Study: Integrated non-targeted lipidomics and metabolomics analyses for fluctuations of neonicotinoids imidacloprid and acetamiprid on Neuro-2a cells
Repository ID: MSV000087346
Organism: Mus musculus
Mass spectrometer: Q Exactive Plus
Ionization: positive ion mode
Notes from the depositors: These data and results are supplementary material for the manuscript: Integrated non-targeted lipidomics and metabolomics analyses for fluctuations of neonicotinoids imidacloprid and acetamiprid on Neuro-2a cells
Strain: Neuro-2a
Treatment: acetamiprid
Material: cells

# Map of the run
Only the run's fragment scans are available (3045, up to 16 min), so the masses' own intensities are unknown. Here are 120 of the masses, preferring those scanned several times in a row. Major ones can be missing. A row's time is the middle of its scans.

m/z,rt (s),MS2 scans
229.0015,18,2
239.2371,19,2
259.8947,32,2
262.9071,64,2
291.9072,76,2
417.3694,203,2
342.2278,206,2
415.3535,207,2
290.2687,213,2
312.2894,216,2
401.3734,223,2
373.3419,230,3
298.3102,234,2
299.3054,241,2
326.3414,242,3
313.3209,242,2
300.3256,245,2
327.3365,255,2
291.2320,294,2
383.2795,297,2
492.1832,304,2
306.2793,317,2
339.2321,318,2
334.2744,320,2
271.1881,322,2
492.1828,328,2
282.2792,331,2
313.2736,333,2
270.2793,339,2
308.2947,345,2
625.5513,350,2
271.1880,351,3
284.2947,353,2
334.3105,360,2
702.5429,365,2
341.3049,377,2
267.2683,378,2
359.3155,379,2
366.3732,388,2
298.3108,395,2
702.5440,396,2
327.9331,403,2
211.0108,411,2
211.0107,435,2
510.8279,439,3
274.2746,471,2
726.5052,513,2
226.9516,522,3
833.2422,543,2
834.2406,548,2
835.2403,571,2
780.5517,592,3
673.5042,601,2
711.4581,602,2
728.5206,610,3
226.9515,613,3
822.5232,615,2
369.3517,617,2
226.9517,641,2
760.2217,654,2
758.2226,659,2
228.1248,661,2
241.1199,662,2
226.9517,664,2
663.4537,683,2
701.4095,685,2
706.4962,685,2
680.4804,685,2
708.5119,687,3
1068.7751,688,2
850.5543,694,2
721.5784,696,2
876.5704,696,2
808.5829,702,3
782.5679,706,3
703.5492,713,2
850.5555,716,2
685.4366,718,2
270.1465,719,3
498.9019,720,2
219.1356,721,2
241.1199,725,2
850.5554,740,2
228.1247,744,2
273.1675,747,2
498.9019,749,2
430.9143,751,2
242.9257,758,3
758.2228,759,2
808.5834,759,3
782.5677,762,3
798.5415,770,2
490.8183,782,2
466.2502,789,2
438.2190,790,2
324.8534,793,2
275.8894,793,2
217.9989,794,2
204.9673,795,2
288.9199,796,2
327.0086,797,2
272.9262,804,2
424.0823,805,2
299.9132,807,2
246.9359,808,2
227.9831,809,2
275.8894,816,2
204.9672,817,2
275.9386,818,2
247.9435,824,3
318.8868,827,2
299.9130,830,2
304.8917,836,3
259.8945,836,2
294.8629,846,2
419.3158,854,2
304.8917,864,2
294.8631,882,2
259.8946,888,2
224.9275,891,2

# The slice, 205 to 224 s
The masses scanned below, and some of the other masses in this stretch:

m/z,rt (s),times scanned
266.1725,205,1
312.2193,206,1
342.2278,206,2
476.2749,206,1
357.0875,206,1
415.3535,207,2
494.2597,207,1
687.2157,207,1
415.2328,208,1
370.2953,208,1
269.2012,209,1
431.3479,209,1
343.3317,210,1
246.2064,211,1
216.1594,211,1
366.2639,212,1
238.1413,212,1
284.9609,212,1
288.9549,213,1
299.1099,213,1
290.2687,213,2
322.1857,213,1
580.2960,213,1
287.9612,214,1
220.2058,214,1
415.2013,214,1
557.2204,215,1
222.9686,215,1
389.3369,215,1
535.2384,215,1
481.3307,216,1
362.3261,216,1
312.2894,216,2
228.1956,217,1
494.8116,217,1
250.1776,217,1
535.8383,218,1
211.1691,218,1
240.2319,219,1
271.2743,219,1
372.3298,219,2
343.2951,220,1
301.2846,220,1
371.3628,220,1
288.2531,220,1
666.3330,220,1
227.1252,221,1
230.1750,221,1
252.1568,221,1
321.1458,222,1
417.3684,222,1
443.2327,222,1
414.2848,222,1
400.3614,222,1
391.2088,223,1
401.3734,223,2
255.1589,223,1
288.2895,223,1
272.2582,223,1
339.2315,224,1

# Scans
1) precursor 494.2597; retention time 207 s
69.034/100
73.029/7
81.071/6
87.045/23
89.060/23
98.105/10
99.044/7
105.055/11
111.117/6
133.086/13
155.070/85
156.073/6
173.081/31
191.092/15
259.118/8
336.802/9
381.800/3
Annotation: C22H40NO11+; most likely C22H36O11 as [M+NH4]+. No structure assigned. Confidence 0.94. Class: Carboxylic acids and derivatives.
Peak formulas, by exact mass:
- m/z 259.118 C12H19O6+
- m/z 191.092 C8H15O5+
- m/z 173.081 C8H13O4+
- m/z 155.070 C8H11O3+
- m/z 133.086 C6H13O3+
- m/z 111.117 C8H15+
- m/z 105.055 C4H9O3+
- m/z 99.044 C5H7O2+
- m/z 89.060 C4H9O2+
- m/z 87.045 C4H7O2+
- m/z 81.071 C6H9+
- m/z 73.029 C3H5O2+
- m/z 69.034 C4H5O+
Candidates for C22H36O11 [M+NH4]+, with the chance of each:
- CCOC(=O)CC(C)OC(=O)CC(C)OC(=O)CC(C)OC(=O)CC(C)OC(=O)CC(C)O (in silico) 19%
- something else 81%

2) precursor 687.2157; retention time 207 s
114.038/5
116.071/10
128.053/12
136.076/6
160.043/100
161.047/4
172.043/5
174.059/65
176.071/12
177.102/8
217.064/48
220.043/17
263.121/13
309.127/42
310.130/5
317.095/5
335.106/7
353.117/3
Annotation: [M+H]+ of C32H38N4O9S2; a weak lead is CC1(C)SC(C(NC(=O)Cc2ccccc2)C(=O)N2C(C(NC(=O)Cc3ccccc3)C(=O)O)SC(C)(C)C2C(=O)O)NC1C(=O)O or something close to it. Confidence 0.67.
Peak formulas, by exact mass:
- m/z 263.121 C14H19N2OS+
- m/z 177.102 C10H13N2O+
- m/z 176.071 C10H10NO2+
- m/z 174.059 C7H12NO2S+
- m/z 172.043 C7H10NO2S+
- m/z 160.043 C6H10NO2S+
- m/z 136.076 C8H10NO+
- m/z 128.053 C6H10NS+
- m/z 116.071 C5H10NO2+
- m/z 114.038 C5H8NS+

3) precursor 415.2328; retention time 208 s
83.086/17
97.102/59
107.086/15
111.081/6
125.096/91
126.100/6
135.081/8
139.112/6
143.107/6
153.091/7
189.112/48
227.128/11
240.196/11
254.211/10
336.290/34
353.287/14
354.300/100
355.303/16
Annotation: Composition C21H35O8+; not identified further. Confidence 0.94.
Peak formulas, by exact mass:
- m/z 227.128 C12H19O4+
- m/z 189.112 C9H17O4+
- m/z 153.091 C9H13O2+
- m/z 143.107 C8H15O2+
- m/z 139.112 C9H15O+
- m/z 135.081 C9H11O+
- m/z 125.096 C8H13O+
- m/z 111.081 C7H11O+
- m/z 107.086 C8H11+
- m/z 97.102 C7H13+
- m/z 83.086 C6H11+

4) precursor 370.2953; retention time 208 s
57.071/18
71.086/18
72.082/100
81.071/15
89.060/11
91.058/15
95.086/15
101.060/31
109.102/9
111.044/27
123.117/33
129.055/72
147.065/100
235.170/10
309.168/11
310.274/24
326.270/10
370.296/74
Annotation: Composition C21H40NO4+; not identified further. Confidence 0.97.
Peak formulas, by exact mass:
- m/z 370.296 C21H40NO4+ precursor
- m/z 326.270 C19H36NO3+ (C2H4O lost)
- m/z 147.065 C6H11O4+
- m/z 129.055 C6H9O3+
- m/z 123.117 C9H15+
- m/z 111.044 C6H7O2+
- m/z 109.102 C8H13+
- m/z 101.060 C5H9O2+
- m/z 95.086 C7H11+
- m/z 81.071 C6H9+
- m/z 72.082 C4H10N+
- m/z 71.086 C5H11+
- m/z 57.071 C4H9+

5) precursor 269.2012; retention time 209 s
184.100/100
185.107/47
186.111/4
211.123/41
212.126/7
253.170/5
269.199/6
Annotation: [M+H]+ of C18H24N2: 6PPD, CC(C)CC(C)Nc1ccc(Nc2ccccc2)cc1. Confidence 0.93.
Peak formulas, by exact mass:
- m/z 269.199 C18H25N2+ precursor
- m/z 253.170 C17H21N2+ (CH4 lost)
- m/z 211.123 C14H15N2+ (*C(C)Nc1ccc(Nc2ccccc2)cc1)
- m/z 185.107 C12H13N2+ (C6H12 lost)
- m/z 184.100 C12H12N2+•
Candidates for C18H24N2 [M+H]+, with the chance of each:
- 6PPD, CC(C)CC(C)Nc1ccc(Nc2ccccc2)cc1 93%
- something else 7%

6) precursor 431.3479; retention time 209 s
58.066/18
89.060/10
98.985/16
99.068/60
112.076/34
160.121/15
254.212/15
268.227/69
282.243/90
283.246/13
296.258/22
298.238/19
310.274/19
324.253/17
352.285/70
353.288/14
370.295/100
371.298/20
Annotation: Formula candidates: C23H47N2O5+ 0.61. If right, neutral C23H46N2O5, [M+H]+. If C23H47N2O5+: assigned ions: 370.295 C21H40NO4+, 352.285 C21H38NO3+, 310.274 C19H36NO2+, 298.238 C17H32NO3+, 282.243 C17H32NO2+, 268.227 C16H30NO2+, 254.212 C15H28NO2+, 112.076 C6H10NO+, 58.066 C3H8N+.

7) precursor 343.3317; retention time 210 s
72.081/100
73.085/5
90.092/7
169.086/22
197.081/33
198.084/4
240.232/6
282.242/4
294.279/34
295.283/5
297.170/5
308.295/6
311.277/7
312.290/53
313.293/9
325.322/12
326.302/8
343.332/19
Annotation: C20H43N2O2+; most likely C20H42N2O2 as [M+H]+. No structure assigned. Confidence 0.80.
Peak formulas, by exact mass:
- m/z 343.332 C20H43N2O2+ precursor
- m/z 325.322 C20H41N2O+ (H2O lost)
- m/z 312.290 C19H38NO2+ (CH5N lost)
- m/z 308.295 C20H38NO+ (H2O + NH3 lost)
- m/z 294.279 C19H36NO+
- m/z 90.092 C4H12NO+
- m/z 72.081 C4H10N+

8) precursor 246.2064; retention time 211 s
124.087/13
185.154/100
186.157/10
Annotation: Tentative composition C13H28NO3+. Confidence 0.75. Class: Fatty Acyls.
Peak formulas, by exact mass:
- m/z 185.154 C11H21O2+ (C2H7NO lost)

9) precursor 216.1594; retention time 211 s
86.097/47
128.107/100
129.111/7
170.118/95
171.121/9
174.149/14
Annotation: [M+H]+ of C11H21NO3: Ethyl 3-(N-butylacetamido)propionate, CCCCN(CCC(=O)OCC)C(C)=O. Confidence 0.95. Class: Carboxylic acids and derivatives.
Peak formulas, by exact mass:
- m/z 174.149 C9H20NO2+ (C2H2O lost)
- m/z 170.118 C9H16NO2+ (C2H6O lost)
- m/z 128.107 C7H14NO+ (*CN(CCCC)C(C)=O)
- m/z 86.097 C5H12N+
Candidates for C11H21NO3 [M+H]+, with the chance of each:
- Ethyl 3-(N-butylacetamido)propionate, CCCCN(CCC(=O)OCC)C(C)=O 95%
- something else 5%

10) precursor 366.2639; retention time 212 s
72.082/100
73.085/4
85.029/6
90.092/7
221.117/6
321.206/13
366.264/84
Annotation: Tentative composition C21H36NO4+. Confidence 0.60.
Peak formulas, by exact mass:
- m/z 366.264 C21H36NO4+ precursor
- m/z 321.206 C19H29O4+ (C2H7N lost)
- m/z 221.117 C13H17O3+
- m/z 90.092 C4H12NO+
- m/z 85.029 C4H5O2+
- m/z 72.082 C4H10N+

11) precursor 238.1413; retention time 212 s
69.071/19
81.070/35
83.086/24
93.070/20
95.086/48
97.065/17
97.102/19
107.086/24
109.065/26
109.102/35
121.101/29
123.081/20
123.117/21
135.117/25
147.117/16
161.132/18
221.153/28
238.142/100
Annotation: Elutes with scan 9, and the two masses fit one molecule, C11H21NO3, as [M+H]+ there and [M+Na]+ here. [M+Na]+ of C11H21NO3, probably Ethyl 3-(N-butylacetamido)propionate, CCCCN(CCC(=O)OCC)C(C)=O. Confidence 0.89. Class: Carboxylic acids and derivatives. Another ion of the same compound would help confirm this.
Peak formulas, by exact mass:
- m/z 238.142 C11H21NNaO3+ precursor
- m/z 147.117 C11H15+
- m/z 135.117 C10H15+
- m/z 123.117 C9H15+
- m/z 123.081 C8H11O+
- m/z 121.101 C9H13+
- m/z 109.102 C8H13+
- m/z 109.065 C7H9O+
- m/z 107.086 C8H11+
- m/z 97.102 C7H13+
- m/z 97.065 C6H9O+
- m/z 95.086 C7H11+
- m/z 93.070 C7H9+
- m/z 83.086 C6H11+
- m/z 81.070 C6H9+
- m/z 69.071 C5H9+

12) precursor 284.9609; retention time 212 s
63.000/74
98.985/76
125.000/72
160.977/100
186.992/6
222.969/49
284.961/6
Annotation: Tris(2-chloroethyl) phosphate, C6H12Cl3O4P, [M+H]+, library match (level 2). SMILES O=P(OCCCl)(OCCCl)OCCCl. Compound class: Organic phosphoric acids and derivatives.

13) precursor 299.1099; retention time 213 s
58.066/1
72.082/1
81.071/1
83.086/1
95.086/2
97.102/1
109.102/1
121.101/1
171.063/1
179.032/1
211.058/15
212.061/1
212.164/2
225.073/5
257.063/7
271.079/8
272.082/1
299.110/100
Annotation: [M+Na]+ of C12H20O7, probably Triethyl citrate, CCOC(=O)CC(O)(CC(=O)OCC)C(=O)OCC. Confidence 0.80.
Peak formulas, by exact mass:
- m/z 299.110 C12H20NaO7+ precursor
- m/z 271.079 C10H16NaO7+ (C2H4 lost)
- m/z 257.063 C9H14NaO7+ (C3H6 lost)
- m/z 225.073 C9H14NaO5+ (C3H6O2 lost)
- m/z 211.058 C8H12NaO5+ (C4H8O2 lost)
- m/z 179.032 C7H8NaO4+
- m/z 171.063 C6H12NaO4+
- m/z 121.101 C9H13+
- m/z 109.102 C8H13+
- m/z 97.102 C7H13+
- m/z 95.086 C7H11+
- m/z 83.086 C6H11+
- m/z 81.071 C6H9+
Candidates for C12H20O7 [M+Na]+, with the chance of each:
- Triethyl citrate, CCOC(=O)CC(O)(CC(=O)OCC)C(=O)OCC 80%
- CCCOC(=O)CC(C(=O)O)C(O)C(=O)OCCC 4%
- something else 16%

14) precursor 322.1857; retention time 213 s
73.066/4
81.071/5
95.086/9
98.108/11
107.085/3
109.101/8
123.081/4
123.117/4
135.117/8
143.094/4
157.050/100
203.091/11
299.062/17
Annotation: Tentative composition C14H28NO7+. Confidence 0.50.
Peak formulas, by exact mass:
- m/z 157.050 C7H9O4+
- m/z 135.117 C10H15+
- m/z 123.117 C9H15+
- m/z 109.101 C8H13+
- m/z 95.086 C7H11+
- m/z 81.071 C6H9+

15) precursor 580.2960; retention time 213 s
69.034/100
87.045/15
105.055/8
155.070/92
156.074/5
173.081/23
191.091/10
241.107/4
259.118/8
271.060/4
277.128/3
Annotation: C26H46NO13+; most likely C26H42O13 as [M+NH4]+. No structure assigned. Confidence 0.91. Class: Carboxylic acids and derivatives.
Peak formulas, by exact mass:
- m/z 259.118 C12H19O6+
- m/z 241.107 C12H17O5+
- m/z 191.091 C8H15O5+
- m/z 173.081 C8H13O4+
- m/z 155.070 C8H11O3+
- m/z 105.055 C4H9O3+
- m/z 87.045 C4H7O2+
- m/z 69.034 C4H5O+
Candidates for C26H42O13 [M+NH4]+, with the chance of each:
- CCOC(=O)CC(C)OC(=O)CC(C)OC(=O)CC(C)OC(=O)CC(C)OC(=O)CC(C)OC(=O)CC(C)O (in silico) 21%
- something else 79%

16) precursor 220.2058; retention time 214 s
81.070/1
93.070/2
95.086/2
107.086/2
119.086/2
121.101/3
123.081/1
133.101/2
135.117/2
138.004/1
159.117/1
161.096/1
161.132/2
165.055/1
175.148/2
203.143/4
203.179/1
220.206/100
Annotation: Composition C15H26N+; not identified further. Confidence 0.98.
Peak formulas, by exact mass:
- m/z 220.206 C15H26N+ precursor
- m/z 175.148 C13H19+ (C2H7N lost)
- m/z 161.132 C12H17+ (C3H9N lost)
- m/z 135.117 C10H15+ (C5H11N lost)
- m/z 133.101 C10H13+ (C5H13N lost)
- m/z 121.101 C9H13+ (C6H13N lost)
- m/z 119.086 C9H11+
- m/z 107.086 C8H11+
- m/z 95.086 C7H11+
- m/z 93.070 C7H9+
- m/z 81.070 C6H9+

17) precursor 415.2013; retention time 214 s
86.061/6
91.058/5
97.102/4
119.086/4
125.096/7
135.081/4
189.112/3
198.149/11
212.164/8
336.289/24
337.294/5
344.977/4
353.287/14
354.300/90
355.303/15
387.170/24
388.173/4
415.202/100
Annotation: Neutral losses: C2H4 to 387.170. Small ions: 125.096 C8H13O+, 86.061 C4H8NO+.

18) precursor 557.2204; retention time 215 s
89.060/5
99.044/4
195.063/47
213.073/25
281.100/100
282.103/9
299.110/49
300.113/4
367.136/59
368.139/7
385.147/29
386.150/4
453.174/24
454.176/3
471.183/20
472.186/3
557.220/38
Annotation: [M+Na]+ of C24H38O13, probably CC(O)CC(=O)OC(C)CC(=O)OC(C)CC(=O)OC(C)CC(=O)OC(C)CC(=O)OC(C)CC(=O)O. Confidence 0.79. Class: Carboxylic acids and derivatives.
Peak formulas, by exact mass:
- m/z 557.220 C24H38NaO13+ precursor
- m/z 471.183 C20H32NaO11+ (C4H6O2 lost)
- m/z 453.174 C20H30NaO10+
- m/z 385.147 C16H26NaO9+
- m/z 367.136 C16H24NaO8+
- m/z 299.110 C12H20NaO7+
- m/z 281.100 C12H18NaO6+
- m/z 213.073 C8H14NaO5+
- m/z 195.063 C8H12NaO4+
- m/z 89.060 C4H9O2+
Candidates for C24H38O13 [M+Na]+, with the chance of each:
- CC(O)CC(=O)OC(C)CC(=O)OC(C)CC(=O)OC(C)CC(=O)OC(C)CC(=O)OC(C)CC(=O)O 79%
- something else 21%

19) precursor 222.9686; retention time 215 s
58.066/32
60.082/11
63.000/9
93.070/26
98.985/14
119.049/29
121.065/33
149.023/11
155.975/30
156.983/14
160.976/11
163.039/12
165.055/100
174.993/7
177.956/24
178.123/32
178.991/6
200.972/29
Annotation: Composition C4H10Cl2O4P+; not identified further. A better scan would help confirm this. Much of the strong signal is not assigned to this ion.

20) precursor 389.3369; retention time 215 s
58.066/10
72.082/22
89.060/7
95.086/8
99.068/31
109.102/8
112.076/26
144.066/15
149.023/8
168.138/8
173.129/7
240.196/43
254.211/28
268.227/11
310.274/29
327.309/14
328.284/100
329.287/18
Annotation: Small ions: 173.129 C8H17N2O2+, 144.066 C6H10NO3+, 112.076 C6H10NO+, 109.102 C8H13+, 95.086 C7H11+, 89.060 C4H9O2+, 72.082 C4H10N+, 58.066 C3H8N+. Formula candidates: C21H45N2O4+ 0.35.

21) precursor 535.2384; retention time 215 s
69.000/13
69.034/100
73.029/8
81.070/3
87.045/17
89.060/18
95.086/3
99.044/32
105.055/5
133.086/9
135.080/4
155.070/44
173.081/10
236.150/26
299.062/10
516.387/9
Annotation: Elutes with scan 18, and the two masses fit one molecule, C24H38O13, as [M+Na]+ there and [M+H]+ here. [M+H]+ of C24H38O13, probably CC(O)CC(=O)OC(C)CC(=O)OC(C)CC(=O)OC(C)CC(=O)OC(C)CC(=O)OC(C)CC(=O)O. Confidence 0.75. Class: Carboxylic acids and derivatives. Another ion of the same compound would help confirm this.
Peak formulas, by exact mass:
- m/z 299.062 C9H15O11+
- m/z 173.081 C8H13O4+
- m/z 155.070 C8H11O3+
- m/z 133.086 C6H13O3+ (*C(C)OC(=O)CC(C)O)
- m/z 105.055 C4H9O3+
- m/z 99.044 C5H7O2+
- m/z 89.060 C4H9O2+
- m/z 87.045 C4H7O2+
- m/z 73.029 C3H5O2+
- m/z 69.034 C4H5O+

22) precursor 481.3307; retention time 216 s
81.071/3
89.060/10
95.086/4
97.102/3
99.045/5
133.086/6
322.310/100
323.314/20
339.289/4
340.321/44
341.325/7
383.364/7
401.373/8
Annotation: Small ions: 133.086 C6H13O3+, 89.060 C4H9O2+.

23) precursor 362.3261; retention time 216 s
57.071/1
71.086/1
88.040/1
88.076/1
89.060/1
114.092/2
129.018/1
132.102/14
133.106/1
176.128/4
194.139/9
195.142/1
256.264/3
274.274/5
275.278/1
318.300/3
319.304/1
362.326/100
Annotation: C20H44NO4+; most likely C20H44NO4 as [M]+. No structure assigned. Confidence 0.96. Class: Organooxygen compounds.
Peak formulas, by exact mass:
- m/z 362.326 C20H44NO4+ precursor
- m/z 318.300 C18H40NO3+ (C2H4O lost)
- m/z 274.274 C16H36NO2+ (C4H8O2 lost)
- m/z 256.264 C16H34NO+
- m/z 194.139 C8H20NO4+
- m/z 176.128 C8H18NO3+
- m/z 132.102 C6H14NO2+
- m/z 114.092 C6H12NO+
- m/z 88.076 C4H10NO+
- m/z 88.040 C3H6NO2+
- m/z 71.086 C5H11+
Candidates for C20H44NO4 [M]+, with the chance of each:
- CCCCCCCCCCCC[N+](CCO)(CCO)CCOCCO (in silico) 19%
- something else 81%

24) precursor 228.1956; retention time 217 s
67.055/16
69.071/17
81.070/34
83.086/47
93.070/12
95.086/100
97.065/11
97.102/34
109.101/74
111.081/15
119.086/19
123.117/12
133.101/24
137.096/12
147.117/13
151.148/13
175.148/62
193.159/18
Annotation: Composition C13H26NO2+; not identified further. Confidence 1.00. Class: Fatty Acyls.
Peak formulas, by exact mass:
- m/z 193.159 C13H21O+ (H2O + NH3 lost)
- m/z 175.148 C13H19+ (2 H2O + NH3 lost)
- m/z 151.148 C11H19+ (C2H7NO2 lost)
- m/z 147.117 C11H15+
- m/z 133.101 C10H13+
- m/z 123.117 C9H15+
- m/z 119.086 C9H11+
- m/z 111.081 C7H11O+
- m/z 109.101 C8H13+
- m/z 97.102 C7H13+
- m/z 97.065 C6H9O+
- m/z 95.086 C7H11+
- m/z 93.070 C7H9+
- m/z 83.086 C6H11+
- m/z 81.070 C6H9+
- m/z 69.071 C5H9+
- m/z 67.055 C5H7+

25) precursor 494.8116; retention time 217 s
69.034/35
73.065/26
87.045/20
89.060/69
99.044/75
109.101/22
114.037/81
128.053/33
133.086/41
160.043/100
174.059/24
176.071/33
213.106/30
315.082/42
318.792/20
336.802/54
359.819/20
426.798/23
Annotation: Small ions: 109.101 C8H13+, 99.044 C5H7O2+, 89.060 C4H9O2+, 87.045 C4H7O2+, 73.065 C4H9O+, 69.034 C4H5O+. Often a marker: 89.060 (polyethylene glycol unit); isomers are possible.

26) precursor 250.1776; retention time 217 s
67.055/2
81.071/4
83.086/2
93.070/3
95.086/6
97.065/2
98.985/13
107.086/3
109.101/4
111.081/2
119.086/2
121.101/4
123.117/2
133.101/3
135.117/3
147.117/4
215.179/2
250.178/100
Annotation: Composition C13H25NNaO2+; not identified further. Confidence 0.98. Class: Fatty Acyls. Another ion of the same compound would help confirm this.
Peak formulas, by exact mass:
- m/z 250.178 C13H25NNaO2+ precursor
- m/z 147.117 C11H15+
- m/z 135.117 C10H15+
- m/z 133.101 C10H13+
- m/z 123.117 C9H15+
- m/z 121.101 C9H13+
- m/z 119.086 C9H11+
- m/z 111.081 C7H11O+
- m/z 109.101 C8H13+
- m/z 107.086 C8H11+
- m/z 97.065 C6H9O+
- m/z 95.086 C7H11+
- m/z 93.070 C7H9+
- m/z 83.086 C6H11+
- m/z 81.071 C6H9+
- m/z 67.055 C5H7+

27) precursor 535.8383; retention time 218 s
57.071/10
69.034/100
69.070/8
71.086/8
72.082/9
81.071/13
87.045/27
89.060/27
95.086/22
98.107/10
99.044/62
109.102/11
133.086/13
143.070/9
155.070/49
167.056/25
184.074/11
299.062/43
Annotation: Small ions: 133.086 C6H13O3+, 109.102 C8H13+, 99.044 C5H7O2+, 95.086 C7H11+, 89.060 C4H9O2+, 87.045 C4H7O2+, 81.071 C6H9+, 71.086 C5H11+, 69.070 C5H9+, 69.034 C4H5O+, 57.071 C4H9+. Often a marker: 89.060 (polyethylene glycol unit); isomers are possible.

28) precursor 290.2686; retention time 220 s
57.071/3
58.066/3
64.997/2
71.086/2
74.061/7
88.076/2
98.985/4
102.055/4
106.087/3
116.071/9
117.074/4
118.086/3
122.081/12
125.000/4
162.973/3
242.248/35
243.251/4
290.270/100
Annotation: Tentative composition C16H36NO3+. Confidence 0.87.
Peak formulas, by exact mass:
- m/z 290.270 C16H36NO3+ precursor
- m/z 242.248 C15H32NO+ (CH4O2 lost)
- m/z 122.081 C4H12NO3+
- m/z 118.086 C5H12NO2+
- m/z 116.071 C5H10NO2+
- m/z 106.087 C4H12NO2+
- m/z 102.055 C4H8NO2+
- m/z 88.076 C4H10NO+
- m/z 74.061 C3H8NO+
- m/z 71.086 C5H11+
- m/z 58.066 C3H8N+
- m/z 57.071 C4H9+

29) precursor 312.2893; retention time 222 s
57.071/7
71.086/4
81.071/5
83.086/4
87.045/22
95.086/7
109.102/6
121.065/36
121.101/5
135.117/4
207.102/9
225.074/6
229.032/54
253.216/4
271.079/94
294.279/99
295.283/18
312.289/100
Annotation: Tentative composition C19H38NO2+.

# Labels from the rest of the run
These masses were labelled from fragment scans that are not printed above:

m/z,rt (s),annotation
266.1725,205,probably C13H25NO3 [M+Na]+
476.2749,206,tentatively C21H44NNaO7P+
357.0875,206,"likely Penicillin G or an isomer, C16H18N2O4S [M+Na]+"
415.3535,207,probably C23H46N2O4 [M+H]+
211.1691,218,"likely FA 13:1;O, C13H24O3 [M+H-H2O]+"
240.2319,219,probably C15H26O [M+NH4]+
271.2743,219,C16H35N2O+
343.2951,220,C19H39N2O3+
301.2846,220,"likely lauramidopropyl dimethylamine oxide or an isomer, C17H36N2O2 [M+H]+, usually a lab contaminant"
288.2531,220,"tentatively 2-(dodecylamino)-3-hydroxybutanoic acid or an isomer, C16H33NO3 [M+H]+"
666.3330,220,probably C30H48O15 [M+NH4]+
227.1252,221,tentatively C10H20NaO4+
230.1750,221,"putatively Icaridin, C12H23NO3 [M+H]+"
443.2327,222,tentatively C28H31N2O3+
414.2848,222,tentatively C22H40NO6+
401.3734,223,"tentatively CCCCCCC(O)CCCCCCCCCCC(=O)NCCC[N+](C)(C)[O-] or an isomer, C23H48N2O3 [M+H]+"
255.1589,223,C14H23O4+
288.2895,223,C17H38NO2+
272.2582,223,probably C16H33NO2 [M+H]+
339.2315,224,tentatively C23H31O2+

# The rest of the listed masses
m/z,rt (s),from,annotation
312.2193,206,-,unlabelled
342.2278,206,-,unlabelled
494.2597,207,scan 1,probably C22H36O11 [M+NH4]+
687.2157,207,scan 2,"tentatively CC1(C)SC(C(NC(=O)Cc2ccccc2)C(=O)N2C(C(NC(=O)Cc3ccccc3)C(=O)O)SC(C)(C)C2C(=O)O)NC1C(=O)O or an isomer, C32H38N4O9S2 [M+H]+"
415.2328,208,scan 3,C21H35O8+
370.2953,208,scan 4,C21H40NO4+
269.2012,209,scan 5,"6PPD, C18H24N2 [M+H]+, usually a lab contaminant"
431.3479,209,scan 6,unlabelled
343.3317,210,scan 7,probably C20H42N2O2 [M+H]+
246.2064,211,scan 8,tentatively C13H28NO3+
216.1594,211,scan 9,"Ethyl 3-(N-butylacetamido)propionate, C11H21NO3 [M+H]+"
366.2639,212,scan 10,tentatively C21H36NO4+
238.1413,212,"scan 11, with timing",probably [M+Na]+ of the molecule that gives 216.1594 (Ethyl 3-(N-butylacetamido)propionate)
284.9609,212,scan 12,"putatively Tris(2-chloroethyl) phosphate, C6H12Cl3O4P [M+H]+, usually a lab contaminant"
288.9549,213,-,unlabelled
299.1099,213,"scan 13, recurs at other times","likely Triethyl citrate, C12H20O7 [M+Na]+, usually a lab contaminant (perhaps background, or a peak's tail)"
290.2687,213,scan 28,tentatively C16H36NO3+
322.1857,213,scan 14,tentatively C14H28NO7+
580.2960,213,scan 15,probably C26H42O13 [M+NH4]+
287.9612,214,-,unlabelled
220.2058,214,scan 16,C15H26N+
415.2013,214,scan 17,unlabelled
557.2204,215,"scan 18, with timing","probably [M+Na]+ of the molecule that gives 535.2384 (C24H38O13), usually a lab contaminant"
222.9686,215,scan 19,probably C4H10Cl2O4P+ (the spectrum may be mixed)
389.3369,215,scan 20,unlabelled
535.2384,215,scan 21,"likely CC(O)CC(=O)OC(C)CC(=O)OC(C)CC(=O)OC(C)CC(=O)OC(C)CC(=O)OC(C)CC(=O)O, C24H38O13 [M+H]+, usually a lab contaminant"
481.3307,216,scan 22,unlabelled
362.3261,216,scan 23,probably C20H44NO4 [M]+
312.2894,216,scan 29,tentatively C19H38NO2+
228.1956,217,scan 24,C13H26NO2+
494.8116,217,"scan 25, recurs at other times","unlabelled (perhaps background, or a peak's tail)"
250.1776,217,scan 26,probably C13H25NNaO2+
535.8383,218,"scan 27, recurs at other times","unlabelled (perhaps background, or a peak's tail)"
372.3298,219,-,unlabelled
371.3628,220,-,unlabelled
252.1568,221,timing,probably [M+Na]+ of the molecule that gives 230.1750 (putatively Icaridin)
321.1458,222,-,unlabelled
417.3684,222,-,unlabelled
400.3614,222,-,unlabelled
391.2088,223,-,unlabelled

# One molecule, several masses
- At 211 s, 2 masses probably come from one molecule, Ethyl 3-(N-butylacetamido)propionate (C11H21NO3): 216.1594 [M+H]+ and 238.1413 [M+Na]+.
- At 215 s, 2 masses probably come from one molecule, likely CC(O)CC(=O)OC(C)CC(=O)OC(C)CC(=O)OC(C)CC(=O)OC(C)CC(=O)OC(C)CC(=O)O (C24H38O13), usually a lab contaminant: 535.2384 [M+H]+ and 557.2204 [M+Na]+.
- At 221 s, 2 masses probably come from one molecule, putatively Icaridin (C12H23NO3): 230.1750 [M+H]+ and 252.1568 [M+Na]+.